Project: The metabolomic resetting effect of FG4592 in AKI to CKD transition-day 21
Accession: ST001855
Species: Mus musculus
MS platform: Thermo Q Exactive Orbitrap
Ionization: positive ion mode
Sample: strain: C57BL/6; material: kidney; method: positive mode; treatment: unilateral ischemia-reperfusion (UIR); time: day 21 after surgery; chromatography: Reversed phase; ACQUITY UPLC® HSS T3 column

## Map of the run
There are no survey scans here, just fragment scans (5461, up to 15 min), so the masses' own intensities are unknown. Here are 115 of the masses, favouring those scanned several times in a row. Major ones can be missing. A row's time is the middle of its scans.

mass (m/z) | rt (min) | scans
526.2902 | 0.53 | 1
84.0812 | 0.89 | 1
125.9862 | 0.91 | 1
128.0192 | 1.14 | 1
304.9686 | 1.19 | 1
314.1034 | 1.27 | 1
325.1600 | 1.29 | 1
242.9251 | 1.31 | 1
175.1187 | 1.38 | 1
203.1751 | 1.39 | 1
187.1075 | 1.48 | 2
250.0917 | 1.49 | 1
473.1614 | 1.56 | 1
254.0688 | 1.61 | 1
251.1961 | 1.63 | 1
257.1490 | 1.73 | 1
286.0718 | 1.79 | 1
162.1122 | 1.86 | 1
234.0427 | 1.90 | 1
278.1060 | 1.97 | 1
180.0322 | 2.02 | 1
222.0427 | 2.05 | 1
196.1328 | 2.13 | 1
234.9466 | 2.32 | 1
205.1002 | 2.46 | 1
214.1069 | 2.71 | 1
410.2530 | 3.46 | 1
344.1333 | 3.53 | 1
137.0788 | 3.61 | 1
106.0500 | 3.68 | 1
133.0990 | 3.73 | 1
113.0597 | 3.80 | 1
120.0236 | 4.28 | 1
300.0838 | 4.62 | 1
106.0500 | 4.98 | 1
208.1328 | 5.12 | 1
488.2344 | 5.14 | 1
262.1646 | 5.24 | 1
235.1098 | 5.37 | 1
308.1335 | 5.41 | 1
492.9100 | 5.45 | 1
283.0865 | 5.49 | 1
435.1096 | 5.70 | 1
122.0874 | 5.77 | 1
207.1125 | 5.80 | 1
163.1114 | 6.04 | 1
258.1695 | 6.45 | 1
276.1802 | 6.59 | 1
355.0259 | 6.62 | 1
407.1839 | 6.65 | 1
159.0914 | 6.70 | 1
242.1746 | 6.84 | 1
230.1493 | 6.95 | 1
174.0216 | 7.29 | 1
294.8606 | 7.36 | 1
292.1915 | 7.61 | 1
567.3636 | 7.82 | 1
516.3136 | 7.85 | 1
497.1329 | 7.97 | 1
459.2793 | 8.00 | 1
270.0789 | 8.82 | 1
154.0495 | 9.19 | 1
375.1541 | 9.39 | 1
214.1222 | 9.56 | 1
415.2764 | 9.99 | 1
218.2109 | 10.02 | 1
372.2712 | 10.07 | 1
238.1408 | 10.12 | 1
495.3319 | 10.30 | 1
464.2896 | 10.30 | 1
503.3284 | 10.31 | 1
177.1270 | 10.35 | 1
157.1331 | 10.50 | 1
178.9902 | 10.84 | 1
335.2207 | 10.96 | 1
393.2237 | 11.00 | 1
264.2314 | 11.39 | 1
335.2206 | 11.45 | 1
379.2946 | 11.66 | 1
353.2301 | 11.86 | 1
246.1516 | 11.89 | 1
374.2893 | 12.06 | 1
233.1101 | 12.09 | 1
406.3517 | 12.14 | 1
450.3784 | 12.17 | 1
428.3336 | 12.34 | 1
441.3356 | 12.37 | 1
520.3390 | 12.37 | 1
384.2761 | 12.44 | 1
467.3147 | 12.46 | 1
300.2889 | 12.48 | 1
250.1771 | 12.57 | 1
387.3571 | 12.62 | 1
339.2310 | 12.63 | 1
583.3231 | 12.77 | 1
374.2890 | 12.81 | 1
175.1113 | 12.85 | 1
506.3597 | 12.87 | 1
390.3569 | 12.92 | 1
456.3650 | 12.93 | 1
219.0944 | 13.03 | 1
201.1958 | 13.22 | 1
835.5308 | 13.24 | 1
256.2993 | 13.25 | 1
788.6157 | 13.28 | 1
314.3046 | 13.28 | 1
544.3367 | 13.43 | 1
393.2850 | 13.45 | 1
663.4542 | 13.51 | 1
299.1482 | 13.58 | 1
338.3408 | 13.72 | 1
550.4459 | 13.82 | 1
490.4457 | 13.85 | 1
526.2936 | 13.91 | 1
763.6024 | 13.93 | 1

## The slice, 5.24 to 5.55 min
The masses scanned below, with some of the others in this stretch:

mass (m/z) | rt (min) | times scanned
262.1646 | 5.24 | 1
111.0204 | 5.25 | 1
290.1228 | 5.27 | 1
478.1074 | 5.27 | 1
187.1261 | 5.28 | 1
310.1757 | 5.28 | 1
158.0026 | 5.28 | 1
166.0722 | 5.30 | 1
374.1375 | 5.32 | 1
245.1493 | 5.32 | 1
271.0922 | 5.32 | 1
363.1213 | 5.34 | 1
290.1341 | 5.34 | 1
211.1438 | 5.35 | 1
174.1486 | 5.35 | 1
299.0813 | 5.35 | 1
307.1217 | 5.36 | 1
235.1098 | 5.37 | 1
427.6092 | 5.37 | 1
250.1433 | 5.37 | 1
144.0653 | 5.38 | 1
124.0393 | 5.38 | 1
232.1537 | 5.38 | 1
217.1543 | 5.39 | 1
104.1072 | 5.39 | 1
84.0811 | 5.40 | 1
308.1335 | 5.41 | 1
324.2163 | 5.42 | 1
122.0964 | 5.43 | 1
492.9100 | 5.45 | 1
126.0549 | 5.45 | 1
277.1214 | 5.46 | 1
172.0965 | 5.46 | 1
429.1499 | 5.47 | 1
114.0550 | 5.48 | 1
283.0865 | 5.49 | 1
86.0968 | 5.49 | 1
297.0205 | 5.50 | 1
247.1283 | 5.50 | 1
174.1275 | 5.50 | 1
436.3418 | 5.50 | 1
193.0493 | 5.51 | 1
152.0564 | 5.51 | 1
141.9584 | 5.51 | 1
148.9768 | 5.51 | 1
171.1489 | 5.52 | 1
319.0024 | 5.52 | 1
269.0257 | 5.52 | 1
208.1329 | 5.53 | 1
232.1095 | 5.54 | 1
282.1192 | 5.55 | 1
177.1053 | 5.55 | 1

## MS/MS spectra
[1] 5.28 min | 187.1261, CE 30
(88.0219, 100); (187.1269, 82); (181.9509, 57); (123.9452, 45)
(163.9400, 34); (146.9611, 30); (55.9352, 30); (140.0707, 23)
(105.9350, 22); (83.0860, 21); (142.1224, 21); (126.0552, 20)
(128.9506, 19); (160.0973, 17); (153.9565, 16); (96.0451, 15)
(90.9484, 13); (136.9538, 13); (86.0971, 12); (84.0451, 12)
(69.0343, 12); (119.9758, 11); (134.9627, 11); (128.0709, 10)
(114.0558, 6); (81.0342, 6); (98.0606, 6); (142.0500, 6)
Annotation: Tentative composition C9H19N2S+. The call may need more than this one scan. Much of the strong signal is not assigned to this ion. The spectrum may be mixed.

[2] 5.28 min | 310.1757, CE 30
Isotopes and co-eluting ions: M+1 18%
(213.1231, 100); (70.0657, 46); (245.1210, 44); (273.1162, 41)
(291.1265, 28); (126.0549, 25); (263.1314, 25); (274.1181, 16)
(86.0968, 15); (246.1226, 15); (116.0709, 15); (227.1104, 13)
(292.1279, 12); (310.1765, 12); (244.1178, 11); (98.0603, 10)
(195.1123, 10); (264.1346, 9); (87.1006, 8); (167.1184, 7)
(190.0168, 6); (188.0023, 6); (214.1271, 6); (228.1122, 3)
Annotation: [M+H]+ of C15H23N3O4; probably Pro-Pro-Pro, O=C(O)C1CCCN1C(=O)C1CCCN1C(=O)C1CCCN1 or a near isomer. Likely class: Polypeptides.
Fragment ions:
- 70.0657 = C4H8N+
- 86.0968 = C5H12N+
- 98.0603 = C5H8NO+
- 116.0709 = C5H10NO2+
- 126.0549 = C6H8NO2+
- 167.1184 = C9H15N2O+
- 195.1123 = C10H15N2O2+
- 213.1231 = C10H17N2O3+
- 310.1765 = C15H24N3O4+ (precursor)

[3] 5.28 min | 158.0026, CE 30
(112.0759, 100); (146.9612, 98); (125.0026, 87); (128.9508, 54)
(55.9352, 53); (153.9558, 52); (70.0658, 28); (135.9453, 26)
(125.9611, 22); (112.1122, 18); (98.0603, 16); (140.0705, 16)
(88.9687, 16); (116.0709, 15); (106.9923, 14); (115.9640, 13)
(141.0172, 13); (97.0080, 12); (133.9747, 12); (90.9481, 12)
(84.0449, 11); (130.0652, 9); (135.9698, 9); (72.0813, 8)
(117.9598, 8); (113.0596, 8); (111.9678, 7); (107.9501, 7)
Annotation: Probably not a sample metabolite as such: iron adduct ion, FeC5H10O2+. The spectrum may be mixed.

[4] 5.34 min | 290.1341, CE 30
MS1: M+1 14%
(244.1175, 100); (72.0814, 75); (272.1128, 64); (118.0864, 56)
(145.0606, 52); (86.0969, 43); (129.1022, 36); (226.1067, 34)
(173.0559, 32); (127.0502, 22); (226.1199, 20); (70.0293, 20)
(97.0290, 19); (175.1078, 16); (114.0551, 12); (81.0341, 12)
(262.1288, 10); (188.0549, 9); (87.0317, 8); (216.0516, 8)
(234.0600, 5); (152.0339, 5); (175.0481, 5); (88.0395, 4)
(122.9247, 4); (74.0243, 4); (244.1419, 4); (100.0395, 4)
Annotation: Tentative composition C11H20N3O6+. This ion alone may not settle the call.
Fragment ions:
- 70.0293 = C3H4NO+
- 72.0814 = C4H10N+
- 74.0243 = C2H4NO2+
- 81.0341 = C5H5O+
- 86.0969 = C5H12N+
- 88.0395 = C3H6NO2+
- 97.0290 = C5H5O2+
- 114.0551 = C5H8NO2+
- 118.0864 = C5H12NO2+
- 127.0502 = C5H7N2O2+
- 129.1022 = C6H13N2O+
- 145.0606 = C5H9N2O3+
- 152.0339 = C7H6NO3+
- 173.0559 = C6H9N2O4+
- 175.1078 = C7H15N2O3+
- 188.0549 = C7H10NO5+
- 216.0516 = C8H10NO6+
- 226.1199 = C10H16N3O3+

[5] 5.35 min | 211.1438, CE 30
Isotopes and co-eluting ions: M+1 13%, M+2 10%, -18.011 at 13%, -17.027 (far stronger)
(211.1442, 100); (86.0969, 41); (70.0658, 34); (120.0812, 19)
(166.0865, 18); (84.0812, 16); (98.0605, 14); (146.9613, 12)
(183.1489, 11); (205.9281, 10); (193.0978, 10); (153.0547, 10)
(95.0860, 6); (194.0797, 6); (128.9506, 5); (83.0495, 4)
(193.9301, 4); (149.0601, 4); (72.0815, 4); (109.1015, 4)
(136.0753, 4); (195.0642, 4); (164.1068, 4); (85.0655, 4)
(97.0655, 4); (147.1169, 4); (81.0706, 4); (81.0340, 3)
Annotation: Composition C11H19N2O2+; not identified further.
Fragment ions:
- 70.0658 = C4H8N+
- 72.0815 = C4H10N+
- 81.0340 = C5H5O+
- 81.0706 = C6H9+
- 83.0495 = C5H7O+
- 84.0812 = C5H10N+
- 85.0655 = C5H9O+
- 86.0969 = C5H12N+
- 95.0860 = C7H11+
- 97.0655 = C6H9O+
- 98.0605 = C5H8NO+
- 109.1015 = C8H13+
- 120.0812 = C8H10N+
- 136.0753 = C8H10NO+
- 164.1068 = C10H14NO+
- 166.0865 = C9H12NO2+
- 183.1489 = C10H19N2O+
- 211.1442 = C11H19N2O2+ (precursor)

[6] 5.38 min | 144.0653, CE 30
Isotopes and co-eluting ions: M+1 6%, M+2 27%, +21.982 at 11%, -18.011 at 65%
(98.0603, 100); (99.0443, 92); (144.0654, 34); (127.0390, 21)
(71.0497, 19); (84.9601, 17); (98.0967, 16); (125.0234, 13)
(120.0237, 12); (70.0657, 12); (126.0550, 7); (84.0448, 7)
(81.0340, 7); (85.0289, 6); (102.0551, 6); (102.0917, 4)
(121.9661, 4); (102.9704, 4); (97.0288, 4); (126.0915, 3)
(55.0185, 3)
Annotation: Composition C6H10NO3+; not identified further.
Fragment ions:
- 70.0657 = C4H8N+
- 71.0497 = C4H7O+
- 81.0340 = C5H5O+
- 84.0448 = C4H6NO+
- 85.0289 = C4H5O2+
- 98.0603 = C5H8NO+
- 99.0443 = C5H7O2+
- 102.0551 = C4H8NO2+
- 126.0550 = C6H8NO2+
- 127.0390 = C6H7O3+
- 144.0654 = C6H10NO3+ (precursor)

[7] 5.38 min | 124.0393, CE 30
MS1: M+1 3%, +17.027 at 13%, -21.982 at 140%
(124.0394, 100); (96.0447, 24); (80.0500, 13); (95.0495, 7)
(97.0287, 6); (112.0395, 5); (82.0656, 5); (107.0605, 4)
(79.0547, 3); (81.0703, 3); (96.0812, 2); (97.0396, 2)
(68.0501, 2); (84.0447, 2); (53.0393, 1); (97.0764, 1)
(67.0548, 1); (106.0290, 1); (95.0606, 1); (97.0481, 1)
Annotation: Composition C6H6NO2+; not identified further.
Fragment ions:
- 53.0393 = C4H5+
- 68.0501 = C4H6N+
- 80.0500 = C5H6N+
- 96.0447 = C5H6NO+
- 97.0287 = C5H5O2+
- 106.0290 = C6H4NO+
- 124.0394 = C6H6NO2+ (precursor)

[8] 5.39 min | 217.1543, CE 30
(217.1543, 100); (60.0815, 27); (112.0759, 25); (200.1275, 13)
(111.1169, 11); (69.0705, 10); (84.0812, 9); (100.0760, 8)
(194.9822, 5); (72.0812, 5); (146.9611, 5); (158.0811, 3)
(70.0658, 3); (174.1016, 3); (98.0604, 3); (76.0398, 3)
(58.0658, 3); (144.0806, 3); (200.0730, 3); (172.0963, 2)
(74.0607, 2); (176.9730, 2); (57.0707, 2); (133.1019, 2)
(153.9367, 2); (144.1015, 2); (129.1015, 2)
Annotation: Composition C10H21N2O3+; not identified further.
Fragment ions:
- 57.0707 = C4H9+
- 58.0658 = C3H8N+
- 60.0815 = C3H10N+
- 69.0705 = C5H9+
- 70.0658 = C4H8N+
- 72.0812 = C4H10N+
- 74.0607 = C3H8NO+
- 76.0398 = C2H6NO2+
- 84.0812 = C5H10N+
- 98.0604 = C5H8NO+
- 100.0760 = C5H10NO+
- 111.1169 = C8H15+
- 112.0759 = C6H10NO+
- 144.1015 = C7H14NO2+
- 158.0811 = C7H12NO3+
- 172.0963 = C8H14NO3+
- 200.1275 = C10H18NO3+
- 217.1543 = C10H21N2O3+ (precursor)

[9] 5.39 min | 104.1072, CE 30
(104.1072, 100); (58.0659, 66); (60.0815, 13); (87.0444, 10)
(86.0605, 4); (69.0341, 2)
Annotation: Composition C5H14NO+; not identified further. Likely class: Organonitrogen compounds.
Fragment ions:
- 58.0659 = C3H8N+
- 60.0815 = C3H10N+
- 104.1072 = C5H14NO+ (precursor)

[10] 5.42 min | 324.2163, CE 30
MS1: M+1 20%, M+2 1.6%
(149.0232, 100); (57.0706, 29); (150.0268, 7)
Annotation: Likely formula C18H26O4 ([M+NH4]+, ion C18H30NO4+). Likely class: Benzene and substituted derivatives.
Fragment ions:
- 57.0706 = C4H9+
- 149.0232 = C8H5O3+

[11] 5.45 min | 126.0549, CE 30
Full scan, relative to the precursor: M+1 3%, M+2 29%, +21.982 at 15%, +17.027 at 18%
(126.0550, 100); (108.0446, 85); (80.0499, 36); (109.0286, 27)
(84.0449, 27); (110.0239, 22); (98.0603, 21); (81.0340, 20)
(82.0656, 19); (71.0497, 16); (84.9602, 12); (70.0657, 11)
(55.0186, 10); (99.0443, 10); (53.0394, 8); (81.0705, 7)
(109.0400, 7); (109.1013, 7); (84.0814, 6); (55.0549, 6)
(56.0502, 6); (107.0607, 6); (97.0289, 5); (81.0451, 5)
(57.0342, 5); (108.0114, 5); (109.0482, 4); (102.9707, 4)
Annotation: Likely formula C6H7NO2 ([M+H]+, ion C6H8NO2+).
Fragment ions:
- 53.0394 = C4H5+
- 55.0186 = C3H3O+
- 55.0549 = C4H7+
- 56.0502 = C3H6N+
- 57.0342 = C3H5O+
- 70.0657 = C4H8N+
- 71.0497 = C4H7O+
- 80.0499 = C5H6N+
- 81.0340 = C5H5O+
- 82.0656 = C5H8N+
- 84.0449 = C4H6NO+
- 97.0289 = C5H5O2+
- 98.0603 = C5H8NO+
- 99.0443 = C5H7O2+
- 108.0446 = C6H6NO+
- 109.0286 = C6H5O2+
- 110.0239 = C5H4NO2+
- 126.0550 = C6H8NO2+ (precursor)
Chance of each structure for C6H7NO2 [M+H]+:
- 4-Aminocatechol, Nc1ccc(O)c(O)c1 (13%)
- 3-aminobenzene-1,2-diol, Nc1cccc(O)c1O (3%)
- 4-aminobenzene-1,3-diol, Nc1ccc(O)cc1O (3%)
- other (81%)

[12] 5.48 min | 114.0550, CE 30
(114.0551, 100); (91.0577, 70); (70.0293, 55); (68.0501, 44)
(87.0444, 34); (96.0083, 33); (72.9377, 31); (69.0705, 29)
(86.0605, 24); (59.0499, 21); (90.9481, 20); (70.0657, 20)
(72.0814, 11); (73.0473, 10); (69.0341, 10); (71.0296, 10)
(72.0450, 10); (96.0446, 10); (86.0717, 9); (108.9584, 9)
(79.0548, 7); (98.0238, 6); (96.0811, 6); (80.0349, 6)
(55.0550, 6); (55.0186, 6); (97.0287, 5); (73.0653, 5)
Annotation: Tentative composition C5H8NO2+. Possibly formed in the source. The spectrum may be mixed.

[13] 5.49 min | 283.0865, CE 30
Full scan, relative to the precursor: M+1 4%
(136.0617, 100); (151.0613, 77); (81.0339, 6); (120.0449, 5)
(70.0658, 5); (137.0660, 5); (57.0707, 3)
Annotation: Low-mass fragments fit 151.0613 C6H7N4O+, 81.0339 C5H5O+, 70.0658 C4H8N+.

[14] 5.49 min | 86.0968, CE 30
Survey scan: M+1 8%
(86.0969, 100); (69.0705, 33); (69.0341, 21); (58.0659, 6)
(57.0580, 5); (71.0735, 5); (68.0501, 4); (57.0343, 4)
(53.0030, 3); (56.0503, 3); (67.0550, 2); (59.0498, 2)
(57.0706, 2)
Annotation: Mass differences fit NH3 to 69.0705, C2H4 to 58.0659.

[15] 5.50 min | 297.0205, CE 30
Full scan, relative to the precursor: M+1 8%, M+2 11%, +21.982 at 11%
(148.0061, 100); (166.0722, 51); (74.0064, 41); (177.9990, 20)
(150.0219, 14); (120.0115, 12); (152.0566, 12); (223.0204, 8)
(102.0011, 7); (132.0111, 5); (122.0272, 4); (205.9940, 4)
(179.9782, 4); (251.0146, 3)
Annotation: [M+H]+ of C8H12N2O6S2; best candidate, uncertain: O=CNC(CSSCC(NC=O)C(=O)O)C(=O)O. Likely class: Carboxylic acids and derivatives.
Fragment ions:
- 74.0064 = C2H4NS+
- 102.0011 = C3H4NOS+
- 120.0115 = C3H6NO2S+
- 122.0272 = C3H8NO2S+
- 132.0111 = C4H6NO2S+
- 148.0061 = C4H6NO3S+
- 150.0219 = C4H8NO3S+
- 152.0566 = C4H10NO5+
- 166.0722 = C5H12NO5+
- 177.9990 = C5H8NO2S2+
- 223.0204 = C6H11N2O3S2+
Chance of each structure for C8H12N2O6S2 [M+H]+:
- O=CNC(CSSCC(NC=O)C(=O)O)C(=O)O (53%)
- other (47%)

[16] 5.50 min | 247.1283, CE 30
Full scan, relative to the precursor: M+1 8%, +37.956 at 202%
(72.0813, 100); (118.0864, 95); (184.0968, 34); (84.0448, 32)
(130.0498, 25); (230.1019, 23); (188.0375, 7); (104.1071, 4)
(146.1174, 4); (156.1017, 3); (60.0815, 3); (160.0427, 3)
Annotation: [M+H]+ of C10H18N2O5, probably gamma-glutamylvaline, CC(C)C(NC(=O)CCC(N)C(=O)O)C(=O)O. Likely class: Carboxylic acids and derivatives.
Fragment ions:
- 72.0813 = C4H10N+ valine immonium
- 84.0448 = C4H6NO+
- 104.1071 = C5H14NO+
- 118.0864 = C5H12NO2+ from *NC(C(=O)O)C(C)C
- 130.0498 = C5H8NO3+ from *C(=O)CCC(N)C(=O)O
- 184.0968 = C9H14NO3+
- 230.1019 = C10H16NO5+
Chance of each structure for C10H18N2O5 [M+H]+:
- gamma-glutamylvaline, CC(C)C(NC(=O)CCC(N)C(=O)O)C(=O)O (70%)
- 2-amino-5-[[(1S)-1-carboxybutyl]amino]-5-oxopentanoic acid, CCCC(NC(=O)CCC(N)C(=O)O)C(=O)O (4%)
- other (26%)

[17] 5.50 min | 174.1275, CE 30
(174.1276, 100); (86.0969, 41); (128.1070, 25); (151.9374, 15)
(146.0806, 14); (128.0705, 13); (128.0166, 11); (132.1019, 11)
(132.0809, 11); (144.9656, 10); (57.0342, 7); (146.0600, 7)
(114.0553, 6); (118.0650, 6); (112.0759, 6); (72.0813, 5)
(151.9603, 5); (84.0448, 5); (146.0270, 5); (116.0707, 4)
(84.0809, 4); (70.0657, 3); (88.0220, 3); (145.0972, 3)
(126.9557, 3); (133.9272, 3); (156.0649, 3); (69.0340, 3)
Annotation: Tentative composition C12H16N+. The spectrum may be mixed.

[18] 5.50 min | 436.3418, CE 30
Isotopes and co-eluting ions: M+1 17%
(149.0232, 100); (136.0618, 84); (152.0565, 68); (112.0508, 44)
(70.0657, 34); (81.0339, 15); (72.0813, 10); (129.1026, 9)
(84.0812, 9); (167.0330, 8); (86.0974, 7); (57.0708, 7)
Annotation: Composition C26H46NO4+; not identified further. A better scan would help confirm this.

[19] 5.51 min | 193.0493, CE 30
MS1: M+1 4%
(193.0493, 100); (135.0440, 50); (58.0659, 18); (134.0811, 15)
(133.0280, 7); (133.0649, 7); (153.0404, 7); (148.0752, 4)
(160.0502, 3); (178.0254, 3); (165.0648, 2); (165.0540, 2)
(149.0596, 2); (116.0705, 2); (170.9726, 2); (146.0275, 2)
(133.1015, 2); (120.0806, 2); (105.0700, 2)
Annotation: Composition C10H9O4+; not identified further. A better scan would help confirm this.
Fragment ions:
- 133.0280 = C8H5O2+
- 135.0440 = C8H7O2+
- 149.0596 = C9H9O2+
- 165.0540 = C9H9O3+
- 193.0493 = C10H9O4+ (precursor)

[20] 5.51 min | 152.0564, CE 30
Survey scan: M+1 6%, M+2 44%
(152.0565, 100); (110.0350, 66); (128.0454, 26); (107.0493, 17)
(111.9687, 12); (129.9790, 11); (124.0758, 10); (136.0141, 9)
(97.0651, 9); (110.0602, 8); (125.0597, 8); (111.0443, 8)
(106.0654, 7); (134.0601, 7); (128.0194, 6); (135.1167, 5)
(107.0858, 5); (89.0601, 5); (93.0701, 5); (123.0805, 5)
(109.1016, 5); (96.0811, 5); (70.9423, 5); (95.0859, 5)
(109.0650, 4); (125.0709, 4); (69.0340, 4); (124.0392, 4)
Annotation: Tentative composition C5H6N5O+.

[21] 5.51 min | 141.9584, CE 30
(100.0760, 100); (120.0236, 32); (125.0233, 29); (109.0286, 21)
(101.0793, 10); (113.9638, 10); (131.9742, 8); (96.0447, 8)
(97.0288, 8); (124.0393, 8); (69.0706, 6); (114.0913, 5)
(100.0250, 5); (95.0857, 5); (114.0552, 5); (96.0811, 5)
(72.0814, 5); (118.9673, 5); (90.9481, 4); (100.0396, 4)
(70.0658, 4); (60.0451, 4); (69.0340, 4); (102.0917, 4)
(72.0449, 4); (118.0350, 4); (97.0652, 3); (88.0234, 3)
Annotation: No annotation. The spectrum may be mixed.

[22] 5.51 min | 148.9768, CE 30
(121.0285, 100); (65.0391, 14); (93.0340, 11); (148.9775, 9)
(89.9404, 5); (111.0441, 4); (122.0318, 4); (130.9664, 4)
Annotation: No confident match or formula. The spectrum may be mixed.

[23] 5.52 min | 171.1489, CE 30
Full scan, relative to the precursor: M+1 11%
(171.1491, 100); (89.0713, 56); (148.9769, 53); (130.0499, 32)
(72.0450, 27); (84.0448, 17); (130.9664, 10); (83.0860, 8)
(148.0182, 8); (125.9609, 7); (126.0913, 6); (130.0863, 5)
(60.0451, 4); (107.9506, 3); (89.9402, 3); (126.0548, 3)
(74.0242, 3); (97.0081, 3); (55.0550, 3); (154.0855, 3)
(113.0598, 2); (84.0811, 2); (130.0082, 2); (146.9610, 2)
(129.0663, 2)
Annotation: Tentative composition C9H19N2O+.
Fragment ions:
- 55.0550 = C4H7+
- 60.0451 = C2H6NO+
- 72.0450 = C3H6NO+
- 83.0860 = C6H11+
- 84.0448 = C4H6NO+
- 89.0713 = C3H9N2O+
- 126.0913 = C7H12NO+
- 171.1491 = C9H19N2O+ (precursor)
Chance of each structure for C9H18N2O [M+H]+:
- 3-Cyclohexyl-1,1-dimethylurea, CN(C)C(=O)NC1CCCCC1 (40%)
- other (60%)

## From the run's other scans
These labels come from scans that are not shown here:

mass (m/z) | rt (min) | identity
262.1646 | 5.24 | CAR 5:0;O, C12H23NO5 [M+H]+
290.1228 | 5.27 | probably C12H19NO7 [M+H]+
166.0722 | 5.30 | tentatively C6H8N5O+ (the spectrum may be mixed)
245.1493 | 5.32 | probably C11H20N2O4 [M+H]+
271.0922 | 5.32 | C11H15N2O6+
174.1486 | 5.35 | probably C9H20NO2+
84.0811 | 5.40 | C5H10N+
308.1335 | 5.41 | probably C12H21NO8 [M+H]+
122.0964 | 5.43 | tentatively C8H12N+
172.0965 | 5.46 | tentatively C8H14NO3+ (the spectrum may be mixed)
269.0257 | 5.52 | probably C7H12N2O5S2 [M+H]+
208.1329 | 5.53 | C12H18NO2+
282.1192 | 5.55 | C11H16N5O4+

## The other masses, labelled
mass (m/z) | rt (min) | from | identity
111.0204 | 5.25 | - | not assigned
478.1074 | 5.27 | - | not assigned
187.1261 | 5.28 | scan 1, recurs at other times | tentatively C9H19N2S+ (the spectrum may be mixed) (perhaps background, or a peak's tail)
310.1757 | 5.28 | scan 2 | likely Pro-Pro-Pro or an isomer, C15H23N3O4 [M+H]+
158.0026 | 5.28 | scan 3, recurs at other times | probably an iron adduct ion (perhaps background, or a peak's tail)
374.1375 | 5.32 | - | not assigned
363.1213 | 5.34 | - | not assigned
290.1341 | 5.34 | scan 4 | tentatively C11H20N3O6+
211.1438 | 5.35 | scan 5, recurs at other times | C11H19N2O2+ (perhaps background, or a peak's tail)
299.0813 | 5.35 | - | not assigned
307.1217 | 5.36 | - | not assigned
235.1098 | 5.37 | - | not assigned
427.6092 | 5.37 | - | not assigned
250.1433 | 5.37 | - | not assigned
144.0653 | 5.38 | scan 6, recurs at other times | C6H10NO3+ (perhaps background, or a peak's tail)
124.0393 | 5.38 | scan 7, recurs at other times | C6H6NO2+ (perhaps background, or a peak's tail)
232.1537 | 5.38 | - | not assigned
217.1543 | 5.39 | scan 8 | C10H21N2O3+
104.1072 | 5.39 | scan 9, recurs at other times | C5H14NO+ (perhaps background, or a peak's tail)
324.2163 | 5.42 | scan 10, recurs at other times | probably C18H26O4 [M+NH4]+ (perhaps background, or a peak's tail)
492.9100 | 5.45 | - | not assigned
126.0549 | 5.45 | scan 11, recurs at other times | probably C6H7NO2 [M+H]+ (perhaps background, or a peak's tail)
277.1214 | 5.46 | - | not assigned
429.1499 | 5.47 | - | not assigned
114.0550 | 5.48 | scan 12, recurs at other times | tentatively C5H8NO2+ (the spectrum may be mixed) (perhaps background, or a peak's tail)
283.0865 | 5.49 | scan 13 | not assigned
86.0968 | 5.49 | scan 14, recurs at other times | not assigned (perhaps background, or a peak's tail)
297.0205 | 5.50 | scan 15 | tentatively O=CNC(CSSCC(NC=O)C(=O)O)C(=O)O, C8H12N2O6S2 [M+H]+
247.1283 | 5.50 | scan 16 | likely gamma-glutamylvaline, C10H18N2O5 [M+H]+
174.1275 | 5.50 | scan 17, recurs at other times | tentatively C12H16N+ (the spectrum may be mixed) (perhaps background, or a peak's tail)
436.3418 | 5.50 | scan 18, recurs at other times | probably C26H46NO4+ (perhaps background, or a peak's tail)
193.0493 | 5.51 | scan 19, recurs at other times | probably C10H9O4+ (perhaps background, or a peak's tail)
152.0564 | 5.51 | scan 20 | tentatively C5H6N5O+
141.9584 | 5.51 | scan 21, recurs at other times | not assigned (perhaps background, or a peak's tail)
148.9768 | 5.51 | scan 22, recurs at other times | not assigned (perhaps background, or a peak's tail)
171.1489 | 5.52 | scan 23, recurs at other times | tentatively C9H19N2O+ (perhaps background, or a peak's tail)
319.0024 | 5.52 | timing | probably [M+Na]+ of the molecule that gives 297.0205 (tentatively O=CNC(CSSCC(NC=O)C(=O)O)C(=O)O)
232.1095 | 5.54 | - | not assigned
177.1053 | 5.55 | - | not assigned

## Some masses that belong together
- At 5.50 min, 2 masses probably come from one molecule, tentatively O=CNC(CSSCC(NC=O)C(=O)O)C(=O)O (C8H12N2O6S2): 297.0205 [M+H]+ and 319.0024 [M+Na]+.